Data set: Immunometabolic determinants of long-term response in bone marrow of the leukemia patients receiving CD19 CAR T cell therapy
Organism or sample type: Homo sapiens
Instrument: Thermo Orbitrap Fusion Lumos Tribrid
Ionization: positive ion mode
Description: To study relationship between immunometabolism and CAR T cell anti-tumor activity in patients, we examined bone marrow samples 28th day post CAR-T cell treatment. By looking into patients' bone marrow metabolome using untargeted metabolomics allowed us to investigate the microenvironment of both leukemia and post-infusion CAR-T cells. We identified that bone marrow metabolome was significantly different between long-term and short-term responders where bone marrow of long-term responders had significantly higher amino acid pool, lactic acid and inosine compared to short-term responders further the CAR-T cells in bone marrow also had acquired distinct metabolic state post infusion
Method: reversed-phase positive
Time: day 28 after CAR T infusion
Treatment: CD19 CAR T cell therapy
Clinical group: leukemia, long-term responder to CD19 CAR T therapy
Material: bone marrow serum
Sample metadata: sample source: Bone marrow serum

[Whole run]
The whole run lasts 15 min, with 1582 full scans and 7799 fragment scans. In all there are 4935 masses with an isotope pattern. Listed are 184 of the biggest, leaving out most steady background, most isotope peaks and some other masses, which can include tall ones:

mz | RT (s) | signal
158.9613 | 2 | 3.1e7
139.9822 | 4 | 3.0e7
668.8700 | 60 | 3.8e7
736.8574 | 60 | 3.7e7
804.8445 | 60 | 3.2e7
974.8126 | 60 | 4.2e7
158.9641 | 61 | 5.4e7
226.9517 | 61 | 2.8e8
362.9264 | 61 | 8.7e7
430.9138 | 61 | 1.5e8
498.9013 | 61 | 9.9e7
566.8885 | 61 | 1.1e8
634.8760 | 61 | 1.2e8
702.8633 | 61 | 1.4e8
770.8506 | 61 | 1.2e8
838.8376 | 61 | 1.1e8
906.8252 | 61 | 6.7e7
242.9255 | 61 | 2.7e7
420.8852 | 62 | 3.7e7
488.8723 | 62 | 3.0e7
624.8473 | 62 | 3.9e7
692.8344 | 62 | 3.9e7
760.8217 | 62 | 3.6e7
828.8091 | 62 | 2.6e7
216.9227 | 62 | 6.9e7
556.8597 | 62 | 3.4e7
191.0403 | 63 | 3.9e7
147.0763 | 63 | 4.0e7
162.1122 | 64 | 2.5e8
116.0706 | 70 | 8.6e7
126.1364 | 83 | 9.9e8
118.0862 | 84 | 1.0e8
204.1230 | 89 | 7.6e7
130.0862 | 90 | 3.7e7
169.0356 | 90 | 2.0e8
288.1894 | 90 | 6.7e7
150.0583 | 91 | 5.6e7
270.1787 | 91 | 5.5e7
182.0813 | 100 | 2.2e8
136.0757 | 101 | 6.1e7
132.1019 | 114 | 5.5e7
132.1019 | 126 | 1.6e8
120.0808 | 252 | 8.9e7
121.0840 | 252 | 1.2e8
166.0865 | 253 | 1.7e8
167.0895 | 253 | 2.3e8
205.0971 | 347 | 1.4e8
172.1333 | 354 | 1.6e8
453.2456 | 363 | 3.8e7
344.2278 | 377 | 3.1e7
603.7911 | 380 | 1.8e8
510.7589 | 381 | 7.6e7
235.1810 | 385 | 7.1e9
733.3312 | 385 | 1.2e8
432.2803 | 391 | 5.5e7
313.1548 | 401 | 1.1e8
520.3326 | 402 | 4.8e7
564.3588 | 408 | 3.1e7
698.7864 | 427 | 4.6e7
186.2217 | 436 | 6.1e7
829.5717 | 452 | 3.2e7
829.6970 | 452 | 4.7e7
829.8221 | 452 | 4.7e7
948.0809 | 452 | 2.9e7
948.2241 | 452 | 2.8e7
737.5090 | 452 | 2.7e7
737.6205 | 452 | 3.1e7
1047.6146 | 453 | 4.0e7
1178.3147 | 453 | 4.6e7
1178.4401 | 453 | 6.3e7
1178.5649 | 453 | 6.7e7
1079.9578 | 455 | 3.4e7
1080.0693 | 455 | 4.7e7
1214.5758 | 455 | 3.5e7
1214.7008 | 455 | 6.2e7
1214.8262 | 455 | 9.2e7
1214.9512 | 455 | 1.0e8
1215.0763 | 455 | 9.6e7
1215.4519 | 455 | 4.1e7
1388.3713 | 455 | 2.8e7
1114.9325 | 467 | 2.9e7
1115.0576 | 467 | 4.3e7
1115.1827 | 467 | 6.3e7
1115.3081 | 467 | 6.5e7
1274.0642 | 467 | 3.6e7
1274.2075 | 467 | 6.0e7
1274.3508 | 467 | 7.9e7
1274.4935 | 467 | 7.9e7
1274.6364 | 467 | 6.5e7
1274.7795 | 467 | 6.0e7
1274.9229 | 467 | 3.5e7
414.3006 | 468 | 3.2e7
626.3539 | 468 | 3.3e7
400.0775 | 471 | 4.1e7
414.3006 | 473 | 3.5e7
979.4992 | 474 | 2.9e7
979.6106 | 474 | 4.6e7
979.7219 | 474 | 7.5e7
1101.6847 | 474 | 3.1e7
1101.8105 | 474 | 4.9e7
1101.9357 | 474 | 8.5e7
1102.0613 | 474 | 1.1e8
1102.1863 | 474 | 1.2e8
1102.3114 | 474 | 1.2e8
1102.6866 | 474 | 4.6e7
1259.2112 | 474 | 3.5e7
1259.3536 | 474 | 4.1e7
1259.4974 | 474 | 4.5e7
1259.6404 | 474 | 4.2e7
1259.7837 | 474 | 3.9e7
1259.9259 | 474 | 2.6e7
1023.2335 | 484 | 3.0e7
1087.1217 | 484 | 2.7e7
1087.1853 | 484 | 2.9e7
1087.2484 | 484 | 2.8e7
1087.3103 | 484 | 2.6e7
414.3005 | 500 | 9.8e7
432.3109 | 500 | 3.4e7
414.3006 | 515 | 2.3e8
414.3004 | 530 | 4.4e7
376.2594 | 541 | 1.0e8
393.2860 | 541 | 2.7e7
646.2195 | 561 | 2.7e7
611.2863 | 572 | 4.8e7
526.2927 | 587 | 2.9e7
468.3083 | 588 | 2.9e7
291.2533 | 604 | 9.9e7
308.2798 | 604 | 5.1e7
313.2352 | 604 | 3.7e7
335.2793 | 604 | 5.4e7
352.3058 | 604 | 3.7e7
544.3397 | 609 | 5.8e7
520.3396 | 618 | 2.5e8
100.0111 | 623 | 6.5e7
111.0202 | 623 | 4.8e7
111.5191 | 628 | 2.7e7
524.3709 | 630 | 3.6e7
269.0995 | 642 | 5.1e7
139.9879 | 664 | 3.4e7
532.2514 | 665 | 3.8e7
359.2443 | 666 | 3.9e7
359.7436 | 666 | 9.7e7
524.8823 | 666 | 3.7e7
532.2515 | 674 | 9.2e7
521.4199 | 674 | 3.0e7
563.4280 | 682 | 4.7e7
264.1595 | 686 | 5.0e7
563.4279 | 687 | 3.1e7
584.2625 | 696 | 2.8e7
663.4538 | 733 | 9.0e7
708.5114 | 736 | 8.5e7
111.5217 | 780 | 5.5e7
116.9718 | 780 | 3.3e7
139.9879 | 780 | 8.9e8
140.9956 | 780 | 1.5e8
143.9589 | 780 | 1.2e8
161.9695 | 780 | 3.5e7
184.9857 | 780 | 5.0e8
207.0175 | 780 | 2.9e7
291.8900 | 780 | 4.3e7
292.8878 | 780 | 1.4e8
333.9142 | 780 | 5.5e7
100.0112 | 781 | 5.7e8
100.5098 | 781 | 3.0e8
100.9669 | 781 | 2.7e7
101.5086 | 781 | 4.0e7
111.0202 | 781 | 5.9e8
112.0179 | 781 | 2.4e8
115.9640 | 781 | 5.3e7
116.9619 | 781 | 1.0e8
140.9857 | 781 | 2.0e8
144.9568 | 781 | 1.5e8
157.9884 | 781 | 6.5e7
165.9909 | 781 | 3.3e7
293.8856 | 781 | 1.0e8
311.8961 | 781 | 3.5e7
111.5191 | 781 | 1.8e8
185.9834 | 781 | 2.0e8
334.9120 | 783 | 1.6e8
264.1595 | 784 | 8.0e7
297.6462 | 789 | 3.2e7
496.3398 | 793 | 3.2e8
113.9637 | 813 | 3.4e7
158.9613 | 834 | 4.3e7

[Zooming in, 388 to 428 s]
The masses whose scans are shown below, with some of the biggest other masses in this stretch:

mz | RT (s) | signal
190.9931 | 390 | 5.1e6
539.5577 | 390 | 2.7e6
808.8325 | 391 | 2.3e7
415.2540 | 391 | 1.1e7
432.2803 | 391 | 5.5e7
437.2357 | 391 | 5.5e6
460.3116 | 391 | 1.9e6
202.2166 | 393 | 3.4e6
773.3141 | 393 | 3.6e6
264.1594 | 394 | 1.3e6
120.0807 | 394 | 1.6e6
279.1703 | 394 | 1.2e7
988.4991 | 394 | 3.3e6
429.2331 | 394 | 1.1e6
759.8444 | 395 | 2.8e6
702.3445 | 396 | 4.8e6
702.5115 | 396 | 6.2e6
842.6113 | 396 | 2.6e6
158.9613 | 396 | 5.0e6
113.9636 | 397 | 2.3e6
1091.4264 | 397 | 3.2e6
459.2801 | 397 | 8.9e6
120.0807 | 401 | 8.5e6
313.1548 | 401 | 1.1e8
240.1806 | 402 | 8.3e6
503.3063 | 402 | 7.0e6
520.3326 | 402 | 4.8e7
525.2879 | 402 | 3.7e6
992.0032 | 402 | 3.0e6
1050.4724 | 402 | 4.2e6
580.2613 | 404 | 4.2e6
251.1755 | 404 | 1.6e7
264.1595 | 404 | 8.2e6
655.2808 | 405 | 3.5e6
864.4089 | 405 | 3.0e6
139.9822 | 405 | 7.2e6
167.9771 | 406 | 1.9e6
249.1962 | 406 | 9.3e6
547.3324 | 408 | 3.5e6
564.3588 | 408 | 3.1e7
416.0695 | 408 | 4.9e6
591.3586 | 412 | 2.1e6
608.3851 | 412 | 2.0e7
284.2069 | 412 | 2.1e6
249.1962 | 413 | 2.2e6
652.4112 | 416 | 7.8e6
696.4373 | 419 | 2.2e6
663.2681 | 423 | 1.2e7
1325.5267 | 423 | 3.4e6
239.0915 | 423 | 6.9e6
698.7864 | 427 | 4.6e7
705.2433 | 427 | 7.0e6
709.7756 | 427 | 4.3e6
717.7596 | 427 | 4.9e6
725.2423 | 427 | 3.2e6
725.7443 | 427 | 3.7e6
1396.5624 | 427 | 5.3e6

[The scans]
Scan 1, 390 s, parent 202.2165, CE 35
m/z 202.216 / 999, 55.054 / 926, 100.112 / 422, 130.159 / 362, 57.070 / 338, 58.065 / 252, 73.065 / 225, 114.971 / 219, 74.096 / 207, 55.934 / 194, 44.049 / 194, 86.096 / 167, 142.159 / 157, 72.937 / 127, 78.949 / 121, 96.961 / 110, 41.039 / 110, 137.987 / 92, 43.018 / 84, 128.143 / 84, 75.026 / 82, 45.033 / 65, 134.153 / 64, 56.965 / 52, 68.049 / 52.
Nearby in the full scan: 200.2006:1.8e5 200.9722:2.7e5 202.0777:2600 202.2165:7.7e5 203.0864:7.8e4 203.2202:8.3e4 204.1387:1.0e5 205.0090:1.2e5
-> The ion is C12H28NO+.
Peak formulas, by exact mass: 202.216 C12H28NO+ (precursor); 142.159 C9H20N+ loss of C3H8O; 130.159 C8H20N+ loss of C4H8O; 128.143 C8H18N+ loss of C4H10O; 100.112 C6H14N+; 86.096 C5H12N+; 74.096 C4H12N+; 73.065 C4H9O+; 58.065 C3H8N+; 57.070 C4H9+; 55.054 C4H7+; 45.033 C2H5O+; 44.049 C2H6N+; 43.018 C2H3O+; 41.039 C3H5+

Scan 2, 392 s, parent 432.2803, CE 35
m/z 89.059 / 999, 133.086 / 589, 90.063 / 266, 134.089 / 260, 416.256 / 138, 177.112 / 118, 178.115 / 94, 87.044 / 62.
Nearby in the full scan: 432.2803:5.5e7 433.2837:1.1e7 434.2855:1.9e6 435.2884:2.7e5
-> Nonaethylene glycol, OCCOCCOCCOCCOCCOCCOCCOCCOCCO or a close isomer (C18H38O10, [M+NH4]+).
Peak formulas, by exact mass: 177.112 C8H17O4+; 133.086 C6H13O3+; 89.059 C4H9O2+; 87.044 C4H7O2+
Possible structures for C18H38O10 [M+NH4]+ (probability): Nonaethylene glycol, OCCOCCOCCOCCOCCOCCOCCOCCOCCO: 43%; not listed: 57%

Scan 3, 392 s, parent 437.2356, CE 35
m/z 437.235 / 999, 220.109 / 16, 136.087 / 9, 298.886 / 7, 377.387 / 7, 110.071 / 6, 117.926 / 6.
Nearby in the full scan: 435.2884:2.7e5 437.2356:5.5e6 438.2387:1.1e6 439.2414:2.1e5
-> Elutes with scan 2, and together they fit one molecule, C18H38O10, as [M+NH4]+ there and [M+Na]+ here. That would make the ion C18H38NaO10+.

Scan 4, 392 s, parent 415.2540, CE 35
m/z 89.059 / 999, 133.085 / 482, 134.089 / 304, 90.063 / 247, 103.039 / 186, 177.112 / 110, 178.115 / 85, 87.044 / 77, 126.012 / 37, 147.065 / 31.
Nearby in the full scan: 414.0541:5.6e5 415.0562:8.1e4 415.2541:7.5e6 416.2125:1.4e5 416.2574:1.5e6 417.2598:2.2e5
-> Elutes with scan 2, and together they fit one molecule, C18H38O10, as [M+NH4]+ there and [M+H]+ here. Best structure, with high confidence: Nonaethylene glycol, OCCOCCOCCOCCOCCOCCOCCOCCOCCO (C18H38O10, [M+H]+). Likely class: Organooxygen compounds.
Peak formulas, by exact mass: 177.112 C8H17O4+ (piece *CCOCCOCCOCCO); 133.085 C6H13O3+ (piece *CCOCCOCCO); 103.039 C4H7O3+; 89.059 C4H9O2+ (piece *CCOCCO); 87.044 C4H7O2+
Possible structures for C18H38O10 [M+H]+ (probability): Nonaethylene glycol, OCCOCCOCCOCCOCCOCCOCCOCCOCCO: 94%; not listed: 6%

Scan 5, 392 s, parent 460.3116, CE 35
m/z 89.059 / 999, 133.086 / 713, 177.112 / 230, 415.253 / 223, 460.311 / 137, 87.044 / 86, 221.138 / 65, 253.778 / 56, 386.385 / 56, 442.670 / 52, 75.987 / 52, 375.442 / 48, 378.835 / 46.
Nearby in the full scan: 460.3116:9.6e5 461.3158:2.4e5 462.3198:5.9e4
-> Tentatively PEG-10EO, CCOCCOCCOCCOCCOCCOCCOCCOCCOCCO (C20H42O10, [M+NH4]+).
Peak formulas, by exact mass: 460.311 C20H46NO10+ (precursor); 415.253 C18H39O10+ loss of C2H7N; 221.138 C10H21O5+; 177.112 C8H17O4+; 133.086 C6H13O3+; 89.059 C4H9O2+; 87.044 C4H7O2+
Possible structures for C20H42O10 [M+NH4]+ (probability): PEG-10EO, CCOCCOCCOCCOCCOCCOCCOCCOCCOCCO: 53%; not listed: 47%

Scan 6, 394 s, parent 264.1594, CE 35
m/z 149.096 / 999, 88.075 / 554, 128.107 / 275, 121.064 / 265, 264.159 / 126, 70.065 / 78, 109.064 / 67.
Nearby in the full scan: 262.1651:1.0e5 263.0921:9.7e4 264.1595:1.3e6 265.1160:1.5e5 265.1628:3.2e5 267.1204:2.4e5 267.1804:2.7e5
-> The ion is C15H22NO3+. Likely class: Organooxygen compounds.
Peak formulas, by exact mass: 264.159 C15H22NO3+ (precursor); 149.096 C10H13O+; 128.107 C7H14NO+; 121.064 C8H9O+; 109.064 C7H9O+; 88.075 C4H10NO+; 70.065 C4H8N+

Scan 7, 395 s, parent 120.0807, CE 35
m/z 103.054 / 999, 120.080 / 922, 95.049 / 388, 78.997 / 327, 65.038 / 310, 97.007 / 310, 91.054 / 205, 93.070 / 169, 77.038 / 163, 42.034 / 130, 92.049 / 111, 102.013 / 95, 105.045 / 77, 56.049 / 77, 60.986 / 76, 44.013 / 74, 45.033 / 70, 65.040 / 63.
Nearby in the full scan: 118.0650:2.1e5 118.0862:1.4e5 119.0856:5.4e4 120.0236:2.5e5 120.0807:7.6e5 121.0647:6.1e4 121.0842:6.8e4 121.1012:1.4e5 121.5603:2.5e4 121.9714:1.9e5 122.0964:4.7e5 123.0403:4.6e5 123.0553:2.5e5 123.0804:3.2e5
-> The ion is C8H10N+.
Peak formulas, by exact mass: 120.080 C8H10N+ (precursor); 103.054 C8H7+ loss of NH3; 93.070 C7H9+ loss of HCN; 92.049 C6H6N+ loss of C2H4; 91.054 C7H7+ loss of CH3N; 77.038 C6H5+ loss of C2H5N; 65.038 C5H5+ loss of C3H5N; 56.049 C3H6N+ loss of C5H4; 42.034 C2H4N+ loss of C6H6

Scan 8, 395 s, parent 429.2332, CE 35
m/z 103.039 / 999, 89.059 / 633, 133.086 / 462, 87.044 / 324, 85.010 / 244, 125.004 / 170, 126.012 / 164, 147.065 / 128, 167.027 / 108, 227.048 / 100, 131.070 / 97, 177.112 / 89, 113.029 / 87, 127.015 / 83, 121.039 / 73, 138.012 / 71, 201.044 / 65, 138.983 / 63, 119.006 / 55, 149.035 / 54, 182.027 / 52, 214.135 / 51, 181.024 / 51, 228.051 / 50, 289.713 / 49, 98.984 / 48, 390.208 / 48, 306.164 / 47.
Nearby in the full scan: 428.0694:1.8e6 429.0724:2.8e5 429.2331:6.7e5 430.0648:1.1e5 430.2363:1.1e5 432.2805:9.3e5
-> Best ion formula, uncertain: C18H37O11+.
Peak formulas, by exact mass: 177.112 C8H17O4+; 147.065 C6H11O4+; 133.086 C6H13O3+; 131.070 C6H11O3+; 103.039 C4H7O3+; 89.059 C4H9O2+; 87.044 C4H7O2+

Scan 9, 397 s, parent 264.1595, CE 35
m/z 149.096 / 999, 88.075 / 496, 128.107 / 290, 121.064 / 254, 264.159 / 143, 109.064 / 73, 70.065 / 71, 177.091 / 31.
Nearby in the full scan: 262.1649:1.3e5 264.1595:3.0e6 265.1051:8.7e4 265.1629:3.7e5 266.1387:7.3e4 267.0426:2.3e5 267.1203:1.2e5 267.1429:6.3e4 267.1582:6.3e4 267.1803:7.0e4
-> Likely formula C15H21NO3 ([M+H]+, ion C15H22NO3+).
Peak formulas, by exact mass: 264.159 C15H22NO3+ (precursor); 149.096 C10H13O+; 128.107 C7H14NO+; 121.064 C8H9O+; 109.064 C7H9O+; 88.075 C4H10NO+; 70.065 C4H8N+
Possible structures for C15H21NO3 [M+H]+ (probability): 1-(4-methoxyphenyl)-2-methyl-2-morpholin-4-ylpropan-1-one, COc1ccc(C(=O)C(C)(C)N2CCOCC2)cc1: 49%; 1-(3-methoxyphenyl)-2-methyl-2-morpholin-4-ylpropan-1-one, COc1cccc(C(=O)C(C)(C)N2CCOCC2)c1: 26%; not listed: 25%

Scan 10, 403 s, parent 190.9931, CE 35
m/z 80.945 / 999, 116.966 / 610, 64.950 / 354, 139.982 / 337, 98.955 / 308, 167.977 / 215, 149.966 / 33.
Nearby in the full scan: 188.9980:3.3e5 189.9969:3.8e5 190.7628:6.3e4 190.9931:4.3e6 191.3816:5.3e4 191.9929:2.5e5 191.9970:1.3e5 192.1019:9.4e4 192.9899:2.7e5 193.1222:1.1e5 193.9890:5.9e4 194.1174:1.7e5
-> Likely inorganic or metal-containing ion.

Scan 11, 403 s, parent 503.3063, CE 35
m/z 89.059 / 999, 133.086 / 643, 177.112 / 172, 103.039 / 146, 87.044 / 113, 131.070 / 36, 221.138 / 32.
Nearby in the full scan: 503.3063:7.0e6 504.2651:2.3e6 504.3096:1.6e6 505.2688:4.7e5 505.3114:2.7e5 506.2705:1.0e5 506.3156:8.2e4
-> [M+H]+, C22H46O12, OCCOCCOCCOCCOCCOCCOCCOCCOCCOCCOCCO, undecaethylene glycol [level 2] Stereochemistry is not determined.
Peak formulas, by exact mass: 221.138 C10H21O5+ (piece *CCOCCOCCOCCOCCO); 177.112 C8H17O4+ (piece *CCOCCOCCOCCO); 133.086 C6H13O3+ (piece *CCOCCOCCO); 131.070 C6H11O3+; 89.059 C4H9O2+ (piece *CCOCCO); 87.044 C4H7O2+

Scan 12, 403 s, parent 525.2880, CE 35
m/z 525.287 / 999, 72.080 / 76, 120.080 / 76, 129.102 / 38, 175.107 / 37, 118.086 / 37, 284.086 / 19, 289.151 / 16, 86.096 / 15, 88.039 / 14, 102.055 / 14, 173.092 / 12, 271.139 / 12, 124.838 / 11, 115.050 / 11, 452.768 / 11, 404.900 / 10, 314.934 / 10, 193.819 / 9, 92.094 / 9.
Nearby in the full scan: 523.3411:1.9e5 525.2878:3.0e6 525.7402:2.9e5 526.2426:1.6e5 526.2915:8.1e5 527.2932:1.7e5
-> Elutes with scan 11, and the two masses fit one molecule, C22H46O12, as [M+H]+ there and [M+Na]+ here. Going by this scan only: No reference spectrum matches. No formula scored well. Small ions: 129.102 C6H13N2O+, 120.080 C8H10N+, 118.086 C5H12NO2+, 115.050 C4H7N2O2+, 102.055 C4H8NO2+, 88.039 C3H6NO2+, 86.096 C5H12N+, 72.080 C4H10N+. Often a marker: 120.080 (phenylalanine immonium), 86.096 (leucine or isoleucine immonium); isomers are possible.

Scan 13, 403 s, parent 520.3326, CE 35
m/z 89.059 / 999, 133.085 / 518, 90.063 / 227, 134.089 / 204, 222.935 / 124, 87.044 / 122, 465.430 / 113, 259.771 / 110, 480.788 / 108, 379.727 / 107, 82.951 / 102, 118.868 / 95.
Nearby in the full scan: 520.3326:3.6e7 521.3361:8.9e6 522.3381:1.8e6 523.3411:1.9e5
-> Elutes with scan 11, and the two masses fit one molecule, C22H46O12, as [M+H]+ there and [M+NH4]+ here. Likely undecaethylene glycol, OCCOCCOCCOCCOCCOCCOCCOCCOCCOCCOCCO (C22H46O12, [M+NH4]+). This ion alone may not settle the call.
Peak formulas, by exact mass: 133.085 C6H13O3+ (piece *CCOCCOCCO); 89.059 C4H9O2+ (piece *CCOCCO); 87.044 C4H7O2+

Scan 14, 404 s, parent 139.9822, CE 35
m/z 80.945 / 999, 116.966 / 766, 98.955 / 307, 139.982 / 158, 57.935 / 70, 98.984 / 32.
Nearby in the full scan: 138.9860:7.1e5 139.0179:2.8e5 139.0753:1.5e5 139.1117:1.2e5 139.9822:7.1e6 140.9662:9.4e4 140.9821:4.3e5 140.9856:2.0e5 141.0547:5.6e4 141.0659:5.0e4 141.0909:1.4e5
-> Likely inorganic or metal-containing ion.

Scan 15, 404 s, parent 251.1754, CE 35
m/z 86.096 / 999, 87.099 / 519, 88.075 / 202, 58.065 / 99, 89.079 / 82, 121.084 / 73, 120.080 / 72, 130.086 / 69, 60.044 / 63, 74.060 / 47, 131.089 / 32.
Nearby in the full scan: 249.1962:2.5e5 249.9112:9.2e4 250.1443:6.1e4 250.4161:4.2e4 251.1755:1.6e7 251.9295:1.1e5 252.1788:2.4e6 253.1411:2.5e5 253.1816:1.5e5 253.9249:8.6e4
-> Tentatively Lidocaine-N-Oxide, CC[N+]([O-])(CC)CC(=O)Nc1c(C)cccc1C or a related isomer (C14H22N2O2, [M+H]+).
Peak formulas, by exact mass: 130.086 C6H12NO2+; 120.080 C8H10N+; 88.075 C4H10NO+; 86.096 C5H12N+; 74.060 C3H8NO+; 60.044 C2H6NO+; 58.065 C3H8N+
Possible structures for C14H22N2O2 [M+H]+ (probability): Lidocaine-N-Oxide, CC[N+]([O-])(CC)CC(=O)Nc1c(C)cccc1C: 33%; 3-Hydroxylidocaine, CCN(CC)CC(=O)Nc1c(C)ccc(O)c1C: 5%; not listed: 62%

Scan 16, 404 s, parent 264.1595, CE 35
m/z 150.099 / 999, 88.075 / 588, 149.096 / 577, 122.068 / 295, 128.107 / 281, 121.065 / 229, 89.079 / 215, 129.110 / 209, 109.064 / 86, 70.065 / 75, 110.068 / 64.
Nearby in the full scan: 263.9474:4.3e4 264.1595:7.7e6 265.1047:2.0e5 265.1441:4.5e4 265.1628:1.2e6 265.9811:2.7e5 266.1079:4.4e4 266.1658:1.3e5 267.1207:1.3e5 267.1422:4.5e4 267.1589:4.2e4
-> Likely formula C15H21NO3 ([M+H]+, ion C15H22NO3+). Some main peaks are unassigned, so the spectrum may be mixed.

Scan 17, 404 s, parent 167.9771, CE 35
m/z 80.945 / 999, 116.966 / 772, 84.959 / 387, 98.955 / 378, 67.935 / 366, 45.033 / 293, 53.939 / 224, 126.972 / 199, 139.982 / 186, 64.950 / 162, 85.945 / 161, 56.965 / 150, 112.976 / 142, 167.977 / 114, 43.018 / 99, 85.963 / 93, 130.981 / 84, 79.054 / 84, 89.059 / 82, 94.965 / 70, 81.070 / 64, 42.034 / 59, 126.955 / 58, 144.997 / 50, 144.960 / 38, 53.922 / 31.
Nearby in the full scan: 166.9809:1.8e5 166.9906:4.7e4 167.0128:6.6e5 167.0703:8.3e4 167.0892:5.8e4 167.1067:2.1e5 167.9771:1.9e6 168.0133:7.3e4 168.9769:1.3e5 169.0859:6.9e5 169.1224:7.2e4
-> Likely inorganic or metal-containing ion.

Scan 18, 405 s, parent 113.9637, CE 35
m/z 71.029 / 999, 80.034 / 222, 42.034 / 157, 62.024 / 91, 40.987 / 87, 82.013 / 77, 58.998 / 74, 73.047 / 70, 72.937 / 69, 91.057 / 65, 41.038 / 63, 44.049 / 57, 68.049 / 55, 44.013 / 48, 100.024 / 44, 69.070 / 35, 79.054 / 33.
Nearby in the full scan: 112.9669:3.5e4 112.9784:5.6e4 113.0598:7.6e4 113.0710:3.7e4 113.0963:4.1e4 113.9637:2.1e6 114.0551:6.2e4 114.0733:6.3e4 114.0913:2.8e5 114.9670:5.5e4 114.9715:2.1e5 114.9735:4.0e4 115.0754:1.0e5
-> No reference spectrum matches. No formula scored well.

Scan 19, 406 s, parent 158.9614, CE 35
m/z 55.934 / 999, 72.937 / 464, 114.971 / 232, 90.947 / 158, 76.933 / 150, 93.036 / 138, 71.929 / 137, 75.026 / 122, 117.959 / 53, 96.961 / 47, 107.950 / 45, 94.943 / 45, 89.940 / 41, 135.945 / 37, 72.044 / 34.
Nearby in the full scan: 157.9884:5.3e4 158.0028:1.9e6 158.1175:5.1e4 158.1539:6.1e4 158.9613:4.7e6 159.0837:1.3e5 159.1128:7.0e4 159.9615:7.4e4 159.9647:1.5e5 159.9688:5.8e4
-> Likely salt cluster ion.

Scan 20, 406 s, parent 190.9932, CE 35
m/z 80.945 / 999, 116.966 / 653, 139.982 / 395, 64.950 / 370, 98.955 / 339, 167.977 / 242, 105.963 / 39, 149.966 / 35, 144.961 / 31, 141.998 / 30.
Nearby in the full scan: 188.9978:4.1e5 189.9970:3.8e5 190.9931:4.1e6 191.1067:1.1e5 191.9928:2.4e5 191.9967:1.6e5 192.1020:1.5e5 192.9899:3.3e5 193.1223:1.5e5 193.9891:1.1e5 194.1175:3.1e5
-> Likely inorganic or metal-containing ion.

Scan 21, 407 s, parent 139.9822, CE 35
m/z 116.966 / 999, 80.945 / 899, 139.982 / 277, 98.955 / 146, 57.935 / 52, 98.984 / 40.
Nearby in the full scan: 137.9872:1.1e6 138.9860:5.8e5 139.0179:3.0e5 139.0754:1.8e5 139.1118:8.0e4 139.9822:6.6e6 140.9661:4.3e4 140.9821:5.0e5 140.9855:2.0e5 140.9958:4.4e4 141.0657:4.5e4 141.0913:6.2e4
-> Likely inorganic or metal-containing ion.

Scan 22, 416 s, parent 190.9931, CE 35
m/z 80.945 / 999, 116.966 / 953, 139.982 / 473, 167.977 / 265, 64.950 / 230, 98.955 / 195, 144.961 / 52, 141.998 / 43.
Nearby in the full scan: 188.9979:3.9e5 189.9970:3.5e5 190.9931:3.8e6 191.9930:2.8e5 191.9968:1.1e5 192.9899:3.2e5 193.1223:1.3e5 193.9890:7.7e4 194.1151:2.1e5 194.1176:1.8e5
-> Likely inorganic or metal-containing ion.

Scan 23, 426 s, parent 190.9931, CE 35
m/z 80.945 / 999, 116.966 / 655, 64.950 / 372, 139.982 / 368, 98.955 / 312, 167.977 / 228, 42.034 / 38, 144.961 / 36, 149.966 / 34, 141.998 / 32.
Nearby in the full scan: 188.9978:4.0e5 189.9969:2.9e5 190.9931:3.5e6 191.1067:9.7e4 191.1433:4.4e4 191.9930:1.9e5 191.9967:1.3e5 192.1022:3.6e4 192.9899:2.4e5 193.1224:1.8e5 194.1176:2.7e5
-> Likely inorganic or metal-containing ion.

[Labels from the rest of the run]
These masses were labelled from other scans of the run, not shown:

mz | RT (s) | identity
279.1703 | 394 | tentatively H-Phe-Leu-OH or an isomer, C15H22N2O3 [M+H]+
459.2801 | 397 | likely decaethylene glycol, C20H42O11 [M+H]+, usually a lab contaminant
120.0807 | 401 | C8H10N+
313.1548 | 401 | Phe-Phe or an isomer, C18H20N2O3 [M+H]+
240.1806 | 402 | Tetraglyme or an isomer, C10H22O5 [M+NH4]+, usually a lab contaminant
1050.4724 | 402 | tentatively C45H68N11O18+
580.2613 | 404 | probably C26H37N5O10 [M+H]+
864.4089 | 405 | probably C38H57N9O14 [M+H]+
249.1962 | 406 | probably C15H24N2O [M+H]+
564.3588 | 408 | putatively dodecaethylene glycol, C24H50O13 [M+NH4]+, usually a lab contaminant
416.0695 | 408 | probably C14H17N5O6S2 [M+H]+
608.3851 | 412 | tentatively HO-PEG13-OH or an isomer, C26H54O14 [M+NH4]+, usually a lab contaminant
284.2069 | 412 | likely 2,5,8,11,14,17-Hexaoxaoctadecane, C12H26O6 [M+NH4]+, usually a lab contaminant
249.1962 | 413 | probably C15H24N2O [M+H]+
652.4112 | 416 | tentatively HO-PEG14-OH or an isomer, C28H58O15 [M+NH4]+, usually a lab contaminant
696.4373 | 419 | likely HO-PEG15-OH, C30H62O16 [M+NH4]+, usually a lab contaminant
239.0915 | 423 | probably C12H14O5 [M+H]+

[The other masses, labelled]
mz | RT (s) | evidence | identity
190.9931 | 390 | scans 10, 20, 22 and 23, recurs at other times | probably an inorganic or metal-containing ion (perhaps background, or a peak's tail)
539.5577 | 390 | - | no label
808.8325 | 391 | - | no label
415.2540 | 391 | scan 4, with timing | probably [M+H]+ of the molecule that gives 432.2803 (Nonaethylene glycol or an isomer), usually a lab contaminant
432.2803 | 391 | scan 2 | Nonaethylene glycol or an isomer, C18H38O10 [M+NH4]+, usually a lab contaminant
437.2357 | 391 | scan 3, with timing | probably [M+Na]+ of the molecule that gives 432.2803 (Nonaethylene glycol or an isomer), usually a lab contaminant
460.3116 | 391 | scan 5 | tentatively PEG-10EO, C20H42O10 [M+NH4]+, usually a lab contaminant
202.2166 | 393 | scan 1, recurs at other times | C12H28NO+ (perhaps background, or a peak's tail)
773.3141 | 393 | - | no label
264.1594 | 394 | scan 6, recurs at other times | C15H22NO3+ (perhaps background, or a peak's tail)
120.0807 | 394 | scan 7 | C8H10N+
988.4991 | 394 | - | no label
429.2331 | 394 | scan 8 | tentatively C18H37O11+
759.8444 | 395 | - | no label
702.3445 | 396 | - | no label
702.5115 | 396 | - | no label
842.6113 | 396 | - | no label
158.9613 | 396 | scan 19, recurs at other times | probably a salt cluster ion (perhaps background, or a peak's tail)
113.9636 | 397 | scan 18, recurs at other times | no label (perhaps background, or a peak's tail)
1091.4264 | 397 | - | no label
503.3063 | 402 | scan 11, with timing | probably [M+H]+ of the molecule that gives 520.3326 (likely undecaethylene glycol), usually a lab contaminant
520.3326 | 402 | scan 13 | likely undecaethylene glycol, C22H46O12 [M+NH4]+, usually a lab contaminant
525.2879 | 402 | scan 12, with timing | probably [M+Na]+ of the molecule that gives 520.3326 (likely undecaethylene glycol), usually a lab contaminant
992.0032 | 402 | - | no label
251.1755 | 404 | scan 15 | tentatively Lidocaine-N-Oxide or an isomer, C14H22N2O2 [M+H]+
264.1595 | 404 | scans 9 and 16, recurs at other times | probably C15H21NO3 [M+H]+ (perhaps background, or a peak's tail)
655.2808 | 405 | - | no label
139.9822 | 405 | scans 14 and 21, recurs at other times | probably an inorganic or metal-containing ion (perhaps background, or a peak's tail)
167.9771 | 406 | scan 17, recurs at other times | probably an inorganic or metal-containing ion (perhaps background, or a peak's tail)
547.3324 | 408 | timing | probably [M+H]+ of the molecule that gives 564.3588 (putatively dodecaethylene glycol), usually a lab contaminant
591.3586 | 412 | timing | probably [M+H]+ of the molecule that gives 608.3851 (tentatively HO-PEG13-OH or an isomer), usually a lab contaminant
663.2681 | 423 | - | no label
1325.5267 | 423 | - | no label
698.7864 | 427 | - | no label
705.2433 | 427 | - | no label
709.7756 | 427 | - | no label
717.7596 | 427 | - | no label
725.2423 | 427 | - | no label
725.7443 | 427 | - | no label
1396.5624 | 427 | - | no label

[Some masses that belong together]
- At 391 s, 3 masses probably come from one molecule, Nonaethylene glycol or an isomer (C18H38O10), usually a lab contaminant: 432.2803 [M+NH4]+, 415.2540 [M+H]+ and 437.2357 [M+Na]+.
- At 402 s, 3 masses probably come from one molecule, likely undecaethylene glycol (C22H46O12), usually a lab contaminant: 520.3326 [M+NH4]+, 503.3063 [M+H]+ and 525.2879 [M+Na]+.
- At 408 s, 2 masses probably come from one molecule, putatively dodecaethylene glycol (C24H50O13), usually a lab contaminant: 564.3588 [M+NH4]+ and 547.3324 [M+H]+.
- At 412 s, 2 masses probably come from one molecule, tentatively HO-PEG13-OH or an isomer (C26H54O14), usually a lab contaminant: 608.3851 [M+NH4]+ and 591.3586 [M+H]+.